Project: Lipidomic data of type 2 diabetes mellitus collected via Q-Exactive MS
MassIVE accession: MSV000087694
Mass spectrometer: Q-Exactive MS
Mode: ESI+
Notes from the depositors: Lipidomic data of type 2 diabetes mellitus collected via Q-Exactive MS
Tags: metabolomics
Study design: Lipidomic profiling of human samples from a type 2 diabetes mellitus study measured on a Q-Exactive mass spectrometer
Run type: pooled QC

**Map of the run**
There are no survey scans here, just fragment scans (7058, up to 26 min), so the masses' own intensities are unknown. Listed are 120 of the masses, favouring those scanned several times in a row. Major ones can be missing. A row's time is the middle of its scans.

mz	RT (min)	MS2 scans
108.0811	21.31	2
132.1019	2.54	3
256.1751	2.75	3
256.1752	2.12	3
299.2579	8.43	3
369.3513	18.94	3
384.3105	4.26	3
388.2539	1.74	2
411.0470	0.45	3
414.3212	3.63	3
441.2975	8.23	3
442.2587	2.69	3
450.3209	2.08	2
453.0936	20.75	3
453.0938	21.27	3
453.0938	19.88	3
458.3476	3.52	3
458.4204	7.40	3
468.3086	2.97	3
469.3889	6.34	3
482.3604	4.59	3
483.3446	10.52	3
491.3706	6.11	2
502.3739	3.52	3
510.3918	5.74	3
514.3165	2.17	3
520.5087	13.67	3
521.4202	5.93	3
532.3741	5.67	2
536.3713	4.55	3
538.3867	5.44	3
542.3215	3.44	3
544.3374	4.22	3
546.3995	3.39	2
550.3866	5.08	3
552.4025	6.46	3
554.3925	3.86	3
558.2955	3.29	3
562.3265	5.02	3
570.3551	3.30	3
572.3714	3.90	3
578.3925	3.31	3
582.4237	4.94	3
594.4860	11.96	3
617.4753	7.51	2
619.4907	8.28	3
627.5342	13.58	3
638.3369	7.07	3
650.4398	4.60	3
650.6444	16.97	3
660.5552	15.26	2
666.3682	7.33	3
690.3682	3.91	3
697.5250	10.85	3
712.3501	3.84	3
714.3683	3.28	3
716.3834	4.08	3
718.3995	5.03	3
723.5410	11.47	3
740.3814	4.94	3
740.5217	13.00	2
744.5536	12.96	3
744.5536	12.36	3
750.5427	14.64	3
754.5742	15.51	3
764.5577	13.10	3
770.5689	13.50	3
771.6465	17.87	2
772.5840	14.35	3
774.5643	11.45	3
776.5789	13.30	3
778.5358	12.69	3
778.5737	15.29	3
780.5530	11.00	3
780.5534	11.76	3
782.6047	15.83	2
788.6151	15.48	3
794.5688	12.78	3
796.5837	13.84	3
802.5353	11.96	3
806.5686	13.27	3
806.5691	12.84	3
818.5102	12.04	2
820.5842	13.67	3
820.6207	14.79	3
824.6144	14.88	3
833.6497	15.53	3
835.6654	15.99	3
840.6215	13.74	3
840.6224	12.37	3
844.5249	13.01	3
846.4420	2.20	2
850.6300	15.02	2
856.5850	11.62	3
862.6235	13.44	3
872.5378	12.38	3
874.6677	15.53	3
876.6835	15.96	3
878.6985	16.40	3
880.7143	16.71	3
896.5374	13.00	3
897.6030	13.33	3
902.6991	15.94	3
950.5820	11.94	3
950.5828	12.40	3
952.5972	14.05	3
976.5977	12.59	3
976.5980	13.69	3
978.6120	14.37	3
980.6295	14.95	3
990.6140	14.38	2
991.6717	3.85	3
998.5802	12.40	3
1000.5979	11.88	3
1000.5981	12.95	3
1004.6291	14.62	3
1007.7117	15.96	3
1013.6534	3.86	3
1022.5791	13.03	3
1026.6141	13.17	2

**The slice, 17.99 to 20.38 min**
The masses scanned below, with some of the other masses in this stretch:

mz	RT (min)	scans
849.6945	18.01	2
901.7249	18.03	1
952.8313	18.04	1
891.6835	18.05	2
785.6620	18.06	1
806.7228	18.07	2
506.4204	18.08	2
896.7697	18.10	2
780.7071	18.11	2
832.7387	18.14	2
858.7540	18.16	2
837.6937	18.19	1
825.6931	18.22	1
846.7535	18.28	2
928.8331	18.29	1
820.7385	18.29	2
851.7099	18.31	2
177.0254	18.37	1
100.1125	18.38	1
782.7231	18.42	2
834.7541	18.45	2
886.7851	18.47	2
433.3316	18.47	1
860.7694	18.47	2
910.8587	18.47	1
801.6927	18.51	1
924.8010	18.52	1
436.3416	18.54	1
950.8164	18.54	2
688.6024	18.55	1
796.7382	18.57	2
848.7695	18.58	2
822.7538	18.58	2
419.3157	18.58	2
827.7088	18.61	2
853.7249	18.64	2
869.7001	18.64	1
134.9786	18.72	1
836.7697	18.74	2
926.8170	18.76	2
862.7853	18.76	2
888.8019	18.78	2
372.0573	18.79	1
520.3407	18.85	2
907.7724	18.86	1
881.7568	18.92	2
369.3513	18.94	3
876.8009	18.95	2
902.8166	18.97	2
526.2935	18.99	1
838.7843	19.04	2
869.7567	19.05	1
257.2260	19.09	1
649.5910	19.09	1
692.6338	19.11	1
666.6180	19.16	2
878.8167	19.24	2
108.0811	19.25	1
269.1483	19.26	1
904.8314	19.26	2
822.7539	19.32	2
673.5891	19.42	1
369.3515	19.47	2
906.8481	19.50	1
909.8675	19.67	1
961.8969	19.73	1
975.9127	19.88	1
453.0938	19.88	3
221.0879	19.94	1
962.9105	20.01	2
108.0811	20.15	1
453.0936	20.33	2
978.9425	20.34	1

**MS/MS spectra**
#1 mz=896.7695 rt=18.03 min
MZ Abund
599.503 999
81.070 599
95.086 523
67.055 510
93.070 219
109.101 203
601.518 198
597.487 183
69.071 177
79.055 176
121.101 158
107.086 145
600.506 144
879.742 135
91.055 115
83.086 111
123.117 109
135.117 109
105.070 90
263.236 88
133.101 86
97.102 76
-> triacylglycerol; TG 54:6; C57H98O6; [M+NH4]+.
Peak formulas, by exact mass: 67.055: C5H7+; 69.071: C5H9+; 79.055: C6H7+; 81.070: C6H9+; 83.086: C6H11+; 91.055: C7H7+; 93.070: C7H9+; 95.086: C7H11+; 97.102: C7H13+; 105.070: C8H9+; 107.086: C8H11+; 109.101: C8H13+; 121.101: C9H13+; 123.117: C9H15+; 133.101: C10H13+; 135.117: C10H15+

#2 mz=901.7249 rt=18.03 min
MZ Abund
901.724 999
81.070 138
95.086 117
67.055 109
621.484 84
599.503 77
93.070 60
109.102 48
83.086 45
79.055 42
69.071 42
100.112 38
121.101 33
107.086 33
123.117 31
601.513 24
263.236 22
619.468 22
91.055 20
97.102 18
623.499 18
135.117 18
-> Elutes with scan 1, and together they fit one molecule, C57H98O6, as [M+NH4]+ there and [M+Na]+ here. So this ion is probably C57H98NaO6+.
Peak formulas, by exact mass: 67.055: C5H7+; 69.071: C5H9+; 79.055: C6H7+; 81.070: C6H9+; 83.086: C6H11+; 91.055: C7H7+; 93.070: C7H9+; 95.086: C7H11+; 97.102: C7H13+; 107.086: C8H11+; 109.102: C8H13+; 121.101: C9H13+; 123.117: C9H15+; 135.117: C10H15+; 599.503: C37H68NaO4+; 901.724: C57H98NaO6+ (precursor)

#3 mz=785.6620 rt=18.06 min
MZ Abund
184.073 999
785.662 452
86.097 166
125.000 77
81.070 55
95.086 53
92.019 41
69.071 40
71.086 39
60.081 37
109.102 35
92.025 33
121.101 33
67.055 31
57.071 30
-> Small ions: 95.086 C7H11+, 86.097 C5H12N+, 81.070 C6H9+. No confident formula. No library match.

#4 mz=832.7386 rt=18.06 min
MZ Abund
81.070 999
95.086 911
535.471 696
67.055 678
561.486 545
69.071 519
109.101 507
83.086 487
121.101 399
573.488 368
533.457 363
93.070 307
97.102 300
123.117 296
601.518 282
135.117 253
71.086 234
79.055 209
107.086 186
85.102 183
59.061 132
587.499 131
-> triacylglycerol; TG 49:3; C52H94O6; [M+NH4]+.
Peak formulas, by exact mass: 67.055: C5H7+; 69.071: C5H9+; 71.086: C5H11+; 79.055: C6H7+; 81.070: C6H9+; 83.086: C6H11+; 85.102: C6H13+; 93.070: C7H9+; 95.086: C7H11+; 97.102: C7H13+; 107.086: C8H11+; 109.101: C8H13+; 121.101: C9H13+; 123.117: C9H15+; 135.117: C10H15+; 533.457: C34H61O4+; 573.488: C37H65O4+

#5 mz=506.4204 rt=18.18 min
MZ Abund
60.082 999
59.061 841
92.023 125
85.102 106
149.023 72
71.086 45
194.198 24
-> Best ion formula, uncertain: C31H56NO4+. The call may need more than this one scan. (p = 0.66).
Peak formulas, by exact mass: 71.086: C5H11+; 85.102: C6H13+; 149.023: C8H5O3+

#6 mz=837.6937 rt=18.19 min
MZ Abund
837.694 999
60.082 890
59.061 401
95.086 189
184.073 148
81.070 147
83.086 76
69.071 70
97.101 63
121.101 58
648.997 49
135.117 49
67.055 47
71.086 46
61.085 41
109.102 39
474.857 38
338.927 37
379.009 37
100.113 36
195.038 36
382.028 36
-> Appears at about the same time as scan 4, and together they fit one molecule, C52H94O6, as [M+NH4]+ there and [M+Na]+ here. So this ion is probably C52H94NaO6+.

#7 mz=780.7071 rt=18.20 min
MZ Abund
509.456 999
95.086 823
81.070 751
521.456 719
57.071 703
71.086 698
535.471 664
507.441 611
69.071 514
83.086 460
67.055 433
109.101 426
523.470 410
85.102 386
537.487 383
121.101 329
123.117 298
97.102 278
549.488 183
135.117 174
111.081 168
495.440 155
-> Level 3: TG 45:1 | C48H90O6 | [M+NH4]+.
Peak formulas, by exact mass: 57.071: C4H9+; 67.055: C5H7+; 69.071: C5H9+; 71.086: C5H11+; 81.070: C6H9+; 83.086: C6H11+; 85.102: C6H13+; 95.086: C7H11+; 97.102: C7H13+; 109.101: C8H13+; 111.081: C7H11O+; 121.101: C9H13+; 123.117: C9H15+; 135.117: C10H15+; 507.441: C32H59O4+; 521.456: C33H61O4+; 549.488: C35H65O4+

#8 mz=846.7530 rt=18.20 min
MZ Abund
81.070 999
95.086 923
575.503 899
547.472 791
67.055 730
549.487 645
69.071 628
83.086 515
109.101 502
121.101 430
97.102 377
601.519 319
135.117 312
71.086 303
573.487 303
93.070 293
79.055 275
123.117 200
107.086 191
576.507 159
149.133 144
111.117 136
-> Level 3: TG 50:3 | C53H96O6 | [M+NH4]+. Only the total of carbons and double bonds is known.
Peak formulas, by exact mass: 67.055: C5H7+; 69.071: C5H9+; 71.086: C5H11+; 79.055: C6H7+; 81.070: C6H9+; 83.086: C6H11+; 93.070: C7H9+; 95.086: C7H11+; 97.102: C7H13+; 107.086: C8H11+; 109.101: C8H13+; 111.117: C8H15+; 121.101: C9H13+; 123.117: C9H15+; 135.117: C10H15+; 149.133: C11H17+; 547.472: C35H63O4+; 575.503: C37H67O4+; 601.519: C39H69O4+

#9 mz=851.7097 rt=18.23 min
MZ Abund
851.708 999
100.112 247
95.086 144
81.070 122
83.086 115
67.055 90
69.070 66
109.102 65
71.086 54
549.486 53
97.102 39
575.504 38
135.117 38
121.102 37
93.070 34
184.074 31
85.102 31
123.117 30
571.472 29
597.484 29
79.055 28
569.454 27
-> Elutes with scan 8, and together they fit one molecule, C53H96O6, as [M+NH4]+ there and [M+Na]+ here. That would make the ion C53H96NaO6+.
Peak formulas, by exact mass: 67.055: C5H7+; 69.070: C5H9+; 71.086: C5H11+; 79.055: C6H7+; 81.070: C6H9+; 83.086: C6H11+; 85.102: C6H13+; 93.070: C7H9+; 95.086: C7H11+; 97.102: C7H13+; 109.102: C8H13+; 121.102: C9H13+; 123.117: C9H15+; 135.117: C10H15+; 549.486: C33H66NaO4+; 569.454: C35H62NaO4+; 851.708: C53H96NaO6+ (precursor)

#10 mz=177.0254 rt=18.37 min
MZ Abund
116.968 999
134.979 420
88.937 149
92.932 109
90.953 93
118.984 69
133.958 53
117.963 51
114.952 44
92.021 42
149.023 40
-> Likely inorganic or metal-containing ion. (p = 0.80)

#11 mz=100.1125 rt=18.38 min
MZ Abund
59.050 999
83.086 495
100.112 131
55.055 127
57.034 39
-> Ion formula C6H14N+; adduct and structure open. Much of the strong signal is not assigned to this ion.

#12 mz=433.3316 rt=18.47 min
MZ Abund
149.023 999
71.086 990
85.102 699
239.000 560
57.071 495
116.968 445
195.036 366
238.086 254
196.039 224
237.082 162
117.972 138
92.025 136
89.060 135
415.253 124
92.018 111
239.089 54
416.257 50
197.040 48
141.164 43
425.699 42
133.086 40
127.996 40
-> Likely formula C27H44O4 ([M+H]+, ion C27H45O4+). (p = 0.93).
Peak formulas, by exact mass: 57.071: C4H9+; 71.086: C5H11+; 85.102: C6H13+; 141.164: C10H21+; 149.023: C8H5O3+
Possible structures for C27H44O4 [M+H]+ (probability): 11% 2-O-decyl 1-O-nonyl benzene-1,2-dicarboxylate, CCCCCCCCCCOC(=O)c1ccccc1C(=O)OCCCCCCCCC; 5% CC(C)CCCCCCCOC(=O)c1ccccc1C(=O)OCCCCCCC(C)C; 4% 1-O-decyl 2-O-(7-methyloctyl) benzene-1,2-dicarboxylate, CCCCCCCCCCOC(=O)c1ccccc1C(=O)OCCCCCCC(C)C; 80% not listed

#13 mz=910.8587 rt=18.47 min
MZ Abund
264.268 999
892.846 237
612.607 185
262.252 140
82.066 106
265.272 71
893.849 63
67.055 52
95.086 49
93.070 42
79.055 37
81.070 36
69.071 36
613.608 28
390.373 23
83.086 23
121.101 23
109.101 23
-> Best ion formula, uncertain: C60H112NO4+.

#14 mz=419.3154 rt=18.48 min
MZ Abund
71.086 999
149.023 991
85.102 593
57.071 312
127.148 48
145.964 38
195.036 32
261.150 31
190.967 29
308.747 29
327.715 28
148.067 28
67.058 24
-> Likely formula C26H42O4 ([M+H]+, ion C26H43O4+). (p = 0.97). Likely class: Benzene and substituted derivatives.
Peak formulas, by exact mass: 57.071: C4H9+; 71.086: C5H11+; 85.102: C6H13+; 127.148: C9H19+; 149.023: C8H5O3+

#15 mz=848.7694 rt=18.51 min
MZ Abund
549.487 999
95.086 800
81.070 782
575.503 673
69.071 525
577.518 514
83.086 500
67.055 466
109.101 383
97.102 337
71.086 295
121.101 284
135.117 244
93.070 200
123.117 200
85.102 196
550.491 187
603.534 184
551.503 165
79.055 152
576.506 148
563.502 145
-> Level 3: TG 50:2 | C53H98O6 | [M+NH4]+.
Peak formulas, by exact mass: 67.055: C5H7+; 69.071: C5H9+; 71.086: C5H11+; 79.055: C6H7+; 81.070: C6H9+; 83.086: C6H11+; 85.102: C6H13+; 93.070: C7H9+; 95.086: C7H11+; 97.102: C7H13+; 109.101: C8H13+; 121.101: C9H13+; 123.117: C9H15+; 135.117: C10H15+

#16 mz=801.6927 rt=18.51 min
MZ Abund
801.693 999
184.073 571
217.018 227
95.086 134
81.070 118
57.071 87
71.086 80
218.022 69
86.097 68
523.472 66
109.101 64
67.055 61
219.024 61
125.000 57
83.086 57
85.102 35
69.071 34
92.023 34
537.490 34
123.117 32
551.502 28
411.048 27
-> Small ions: 109.101 C8H13+, 95.086 C7H11+, 86.097 C5H12N+, 85.102 C6H13+, 83.086 C6H11+, 81.070 C6H9+, 71.086 C5H11+, 69.071 C5H9+. No confident formula. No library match.

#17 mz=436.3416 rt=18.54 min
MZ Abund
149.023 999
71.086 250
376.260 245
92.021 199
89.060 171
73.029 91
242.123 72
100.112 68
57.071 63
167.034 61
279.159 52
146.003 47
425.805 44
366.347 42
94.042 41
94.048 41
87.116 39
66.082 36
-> [M+NH4]+ of C26H42O4; a weak lead is Diisononyl phthalate, CC(C)CCCCCCOC(=O)c1ccccc1C(=O)OCCCCCCC(C)C or something close to it. (p = 0.50). Likely class: Benzene and substituted derivatives. A better scan would help confirm this.
Peak formulas, by exact mass: 57.071: C4H9+; 71.086: C5H11+; 73.029: C3H5O2+; 149.023: C8H5O3+; 167.034: C8H7O4+

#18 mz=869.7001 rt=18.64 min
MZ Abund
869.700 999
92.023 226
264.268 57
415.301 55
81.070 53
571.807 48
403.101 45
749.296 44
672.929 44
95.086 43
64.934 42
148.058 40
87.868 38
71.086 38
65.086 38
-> Comes out with scan 15, and the two masses fit one molecule, C53H98O6, as [M+NH4]+ there and [M+K]+ here. So this ion is probably C53H98KO6+.

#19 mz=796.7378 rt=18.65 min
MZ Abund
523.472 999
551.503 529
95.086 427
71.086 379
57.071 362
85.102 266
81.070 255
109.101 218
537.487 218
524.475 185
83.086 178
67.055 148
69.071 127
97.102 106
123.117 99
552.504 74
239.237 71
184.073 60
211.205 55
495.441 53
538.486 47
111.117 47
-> Level 3: TG 46:0 | C49H94O6 | [M+NH4]+.
Peak formulas, by exact mass: 57.071: C4H9+; 67.055: C5H7+; 69.071: C5H9+; 71.086: C5H11+; 81.070: C6H9+; 83.086: C6H11+; 85.102: C6H13+; 95.086: C7H11+; 97.102: C7H13+; 109.101: C8H13+; 111.117: C8H15+; 123.117: C9H15+; 239.237: C16H31O+; 495.441: C31H59O4+; 523.472: C33H63O4+; 551.503: C35H67O4+

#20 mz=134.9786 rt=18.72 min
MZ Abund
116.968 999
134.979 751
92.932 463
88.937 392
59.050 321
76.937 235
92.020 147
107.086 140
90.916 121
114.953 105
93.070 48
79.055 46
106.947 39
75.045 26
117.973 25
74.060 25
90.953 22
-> Likely inorganic or metal-containing ion. (p = 0.80)

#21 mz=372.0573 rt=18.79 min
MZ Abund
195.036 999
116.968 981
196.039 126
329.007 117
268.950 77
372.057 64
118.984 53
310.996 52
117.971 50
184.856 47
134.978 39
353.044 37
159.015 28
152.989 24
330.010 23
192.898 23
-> Tentative formulas, best first: C16H16FKN3O2S+, score 0.59. If right, neutral C16H16FN3O2S, [M+K]+. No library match.

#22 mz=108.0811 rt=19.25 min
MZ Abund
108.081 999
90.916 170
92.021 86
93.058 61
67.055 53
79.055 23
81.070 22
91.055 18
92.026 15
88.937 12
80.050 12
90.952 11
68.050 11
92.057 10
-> Ion formula C7H10N+; adduct and structure open.

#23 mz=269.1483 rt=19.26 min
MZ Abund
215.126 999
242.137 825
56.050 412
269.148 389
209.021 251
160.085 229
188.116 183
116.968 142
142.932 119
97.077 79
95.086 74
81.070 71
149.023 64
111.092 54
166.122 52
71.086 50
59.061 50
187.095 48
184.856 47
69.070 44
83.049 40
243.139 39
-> Small ions: 111.092 C6H11N2+, 97.077 C5H9N2+, 95.086 C7H11+, 81.070 C6H9+, 71.086 C5H11+. No confident formula. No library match.

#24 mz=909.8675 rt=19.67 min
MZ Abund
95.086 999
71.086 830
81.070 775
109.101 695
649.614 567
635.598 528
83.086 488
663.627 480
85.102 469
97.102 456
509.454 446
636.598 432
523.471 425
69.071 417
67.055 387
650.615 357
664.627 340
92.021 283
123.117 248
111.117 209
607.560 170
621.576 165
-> Ion formula C57H114NO6+; adduct and structure open. The selected precursor is its M+1 isotope peak. (p = 0.98)

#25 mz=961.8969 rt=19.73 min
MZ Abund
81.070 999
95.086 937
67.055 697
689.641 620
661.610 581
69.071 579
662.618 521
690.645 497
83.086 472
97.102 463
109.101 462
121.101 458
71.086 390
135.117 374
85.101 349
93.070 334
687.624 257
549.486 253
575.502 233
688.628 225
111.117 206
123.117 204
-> Ion formula C61H118NO6+; adduct and structure open. (p = 0.98) Likely class: Glycerolipids. The selected precursor is its M+1 isotope peak.

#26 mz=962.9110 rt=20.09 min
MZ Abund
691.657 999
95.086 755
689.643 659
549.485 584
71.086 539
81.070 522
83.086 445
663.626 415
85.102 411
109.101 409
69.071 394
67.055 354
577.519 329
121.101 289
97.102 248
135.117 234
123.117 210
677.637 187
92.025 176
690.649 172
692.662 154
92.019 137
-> Ion formula C61H120NO6+; adduct and structure open. (p = 0.98).
Peak formulas, by exact mass: 67.055: C5H7+; 69.071: C5H9+; 71.086: C5H11+; 81.070: C6H9+; 83.086: C6H11+; 85.102: C6H13+; 95.086: C7H11+; 97.102: C7H13+; 109.101: C8H13+; 121.101: C9H13+; 123.117: C9H15+; 135.117: C10H15+; 577.519: C37H69O4+

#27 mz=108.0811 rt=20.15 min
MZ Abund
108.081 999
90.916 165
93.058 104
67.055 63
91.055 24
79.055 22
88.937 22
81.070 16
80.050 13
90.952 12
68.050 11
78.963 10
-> Ion formula C7H10N+; adduct and structure open. (p = 0.99).
Peak formulas, by exact mass: 67.055: C5H7+ (loss of C2H3N); 68.050: C4H6N+ (loss of C3H4); 79.055: C6H7+ (loss of CH3N); 80.050: C5H6N+ (loss of C2H4); 81.070: C6H9+ (loss of HCN); 91.055: C7H7+ (loss of NH3); 93.058: C6H7N+•; 108.081: C7H10N+ (precursor)

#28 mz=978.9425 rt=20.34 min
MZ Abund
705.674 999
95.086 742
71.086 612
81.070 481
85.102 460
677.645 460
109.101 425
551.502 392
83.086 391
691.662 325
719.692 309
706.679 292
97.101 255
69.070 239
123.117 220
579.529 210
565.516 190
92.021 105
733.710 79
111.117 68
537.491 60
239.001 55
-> Ion formula C62H124NO6+; adduct and structure open. (p = 0.98).
Peak formulas, by exact mass: 69.070: C5H9+; 71.086: C5H11+; 81.070: C6H9+; 83.086: C6H11+; 85.102: C6H13+; 95.086: C7H11+; 97.101: C7H13+; 109.101: C8H13+; 111.117: C8H15+; 123.117: C9H15+; 677.645: C44H85O4+; 691.662: C45H87O4+; 719.692: C47H91O4+; 733.710: C48H93O4+

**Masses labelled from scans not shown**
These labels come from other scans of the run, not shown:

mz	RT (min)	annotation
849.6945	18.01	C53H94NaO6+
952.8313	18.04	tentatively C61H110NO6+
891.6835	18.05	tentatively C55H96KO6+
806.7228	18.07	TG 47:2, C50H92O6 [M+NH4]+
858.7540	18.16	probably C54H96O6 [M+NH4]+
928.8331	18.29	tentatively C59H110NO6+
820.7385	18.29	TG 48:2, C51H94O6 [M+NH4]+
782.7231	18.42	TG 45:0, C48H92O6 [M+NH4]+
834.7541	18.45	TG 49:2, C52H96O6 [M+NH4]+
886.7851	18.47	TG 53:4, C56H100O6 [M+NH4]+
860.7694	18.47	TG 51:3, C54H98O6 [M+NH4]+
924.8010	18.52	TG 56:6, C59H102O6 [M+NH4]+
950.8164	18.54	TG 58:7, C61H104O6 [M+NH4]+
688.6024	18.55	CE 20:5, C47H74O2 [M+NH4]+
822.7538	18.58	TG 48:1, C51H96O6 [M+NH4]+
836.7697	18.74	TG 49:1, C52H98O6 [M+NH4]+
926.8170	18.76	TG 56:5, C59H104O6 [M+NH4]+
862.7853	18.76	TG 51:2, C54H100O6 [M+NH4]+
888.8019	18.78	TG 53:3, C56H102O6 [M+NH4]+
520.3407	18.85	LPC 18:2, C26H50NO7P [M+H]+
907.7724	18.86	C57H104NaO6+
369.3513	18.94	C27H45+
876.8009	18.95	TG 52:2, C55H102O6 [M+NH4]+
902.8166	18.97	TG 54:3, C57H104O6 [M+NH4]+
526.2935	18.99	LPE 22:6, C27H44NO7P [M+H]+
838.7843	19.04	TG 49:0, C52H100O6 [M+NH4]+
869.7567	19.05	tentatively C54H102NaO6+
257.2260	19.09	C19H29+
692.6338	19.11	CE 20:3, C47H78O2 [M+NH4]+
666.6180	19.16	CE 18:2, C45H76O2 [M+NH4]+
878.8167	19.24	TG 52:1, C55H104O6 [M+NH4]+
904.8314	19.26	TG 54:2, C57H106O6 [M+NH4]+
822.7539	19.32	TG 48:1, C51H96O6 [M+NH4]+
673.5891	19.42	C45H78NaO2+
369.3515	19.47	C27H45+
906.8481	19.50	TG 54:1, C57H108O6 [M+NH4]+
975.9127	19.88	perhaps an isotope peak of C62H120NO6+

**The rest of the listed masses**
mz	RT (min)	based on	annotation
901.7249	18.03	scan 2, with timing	probably [M+Na]+ of the molecule that gives 896.7697 (TG 54:6)
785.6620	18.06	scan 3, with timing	probably [M+Na]+ of the molecule that gives 780.7071 (TG 45:1)
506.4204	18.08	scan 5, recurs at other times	tentatively C31H56NO4+ (perhaps background, or a peak's tail)
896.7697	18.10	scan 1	TG 54:6, C57H98O6 [M+NH4]+
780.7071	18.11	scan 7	TG 45:1, C48H90O6 [M+NH4]+
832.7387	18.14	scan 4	TG 49:3, C52H94O6 [M+NH4]+
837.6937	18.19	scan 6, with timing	probably [M+Na]+ of the molecule that gives 832.7387 (TG 49:3)
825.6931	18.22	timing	probably [M+Na]+ of the molecule that gives 820.7385 (TG 48:2)
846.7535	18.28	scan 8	TG 50:3, C53H96O6 [M+NH4]+
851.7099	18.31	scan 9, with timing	probably [M+Na]+ of the molecule that gives 846.7535 (TG 50:3)
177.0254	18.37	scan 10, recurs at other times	probably an inorganic or metal-containing ion (perhaps background, or a peak's tail)
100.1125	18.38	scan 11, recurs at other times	probably C6H14N+ (the spectrum may be mixed) (perhaps background, or a peak's tail)
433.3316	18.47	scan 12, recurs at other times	probably C27H44O4 [M+H]+ (perhaps background, or a peak's tail)
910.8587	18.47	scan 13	tentatively C60H112NO4+
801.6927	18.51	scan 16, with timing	probably [M+Na]+ of the molecule that gives 796.7382 (TG 46:0)
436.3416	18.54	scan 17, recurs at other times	tentatively Diisononyl phthalate or an isomer, C26H42O4 [M+NH4]+, usually a lab contaminant (perhaps background, or a peak's tail)
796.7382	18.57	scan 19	TG 46:0, C49H94O6 [M+NH4]+
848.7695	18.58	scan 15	TG 50:2, C53H98O6 [M+NH4]+
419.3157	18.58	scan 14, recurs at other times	probably C26H42O4 [M+H]+ (perhaps background, or a peak's tail)
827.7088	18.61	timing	probably [M+Na]+ of the molecule that gives 822.7538 (TG 48:1)
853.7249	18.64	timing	probably [M+Na]+ of the molecule that gives 848.7695 (TG 50:2)
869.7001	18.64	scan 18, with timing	probably [M+K]+ of the molecule that gives 848.7695 (TG 50:2)
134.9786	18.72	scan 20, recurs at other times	probably an inorganic or metal-containing ion (perhaps background, or a peak's tail)
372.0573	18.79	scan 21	unknown
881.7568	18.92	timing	probably [M+Na]+ of the molecule that gives 876.8009 (TG 52:2)
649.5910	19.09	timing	probably [M+H]+ of the molecule that gives 666.6180 (CE 18:2)
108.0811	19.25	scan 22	probably C7H10N+
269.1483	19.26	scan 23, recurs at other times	unknown (perhaps background, or a peak's tail)
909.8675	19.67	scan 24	perhaps an isotope peak of C57H114NO6+
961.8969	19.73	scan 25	perhaps an isotope peak of C61H118NO6+
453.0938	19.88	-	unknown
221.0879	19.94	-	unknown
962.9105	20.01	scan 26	C61H120NO6+
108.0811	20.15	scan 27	C7H10N+
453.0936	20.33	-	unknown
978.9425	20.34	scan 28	C62H124NO6+

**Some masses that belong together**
- At 18.10 min, 2 masses probably come from one molecule, TG 54:6 (C57H98O6): 896.7697 [M+NH4]+ and 901.7249 [M+Na]+.
- At 18.11 min, 2 masses probably come from one molecule, TG 45:1 (C48H90O6): 780.7071 [M+NH4]+ and 785.6620 [M+Na]+.
- At 18.14 min, 2 masses probably come from one molecule, TG 49:3 (C52H94O6): 832.7387 [M+NH4]+ and 837.6937 [M+Na]+.
- At 18.28 min, 2 masses probably come from one molecule, TG 50:3 (C53H96O6): 846.7535 [M+NH4]+ and 851.7099 [M+Na]+.
- At 18.29 min, 2 masses probably come from one molecule, TG 48:2 (C51H94O6): 820.7385 [M+NH4]+ and 825.6931 [M+Na]+.
- At 18.57 min, 2 masses probably come from one molecule, TG 46:0 (C49H94O6): 796.7382 [M+NH4]+ and 801.6927 [M+Na]+.
- At 18.58 min, 3 masses probably come from one molecule, TG 50:2 (C53H98O6): 848.7695 [M+NH4]+, 853.7249 [M+Na]+ and 869.7001 [M+K]+.
- At 18.58 min, 2 masses probably come from one molecule, TG 48:1 (C51H96O6): 822.7538 [M+NH4]+ and 827.7088 [M+Na]+.
- At 18.95 min, 2 masses probably come from one molecule, TG 52:2 (C55H102O6): 876.8009 [M+NH4]+ and 881.7568 [M+Na]+.
- At 19.16 min, 2 masses probably come from one molecule, CE 18:2 (C45H76O2): 666.6180 [M+NH4]+ and 649.5910 [M+H]+.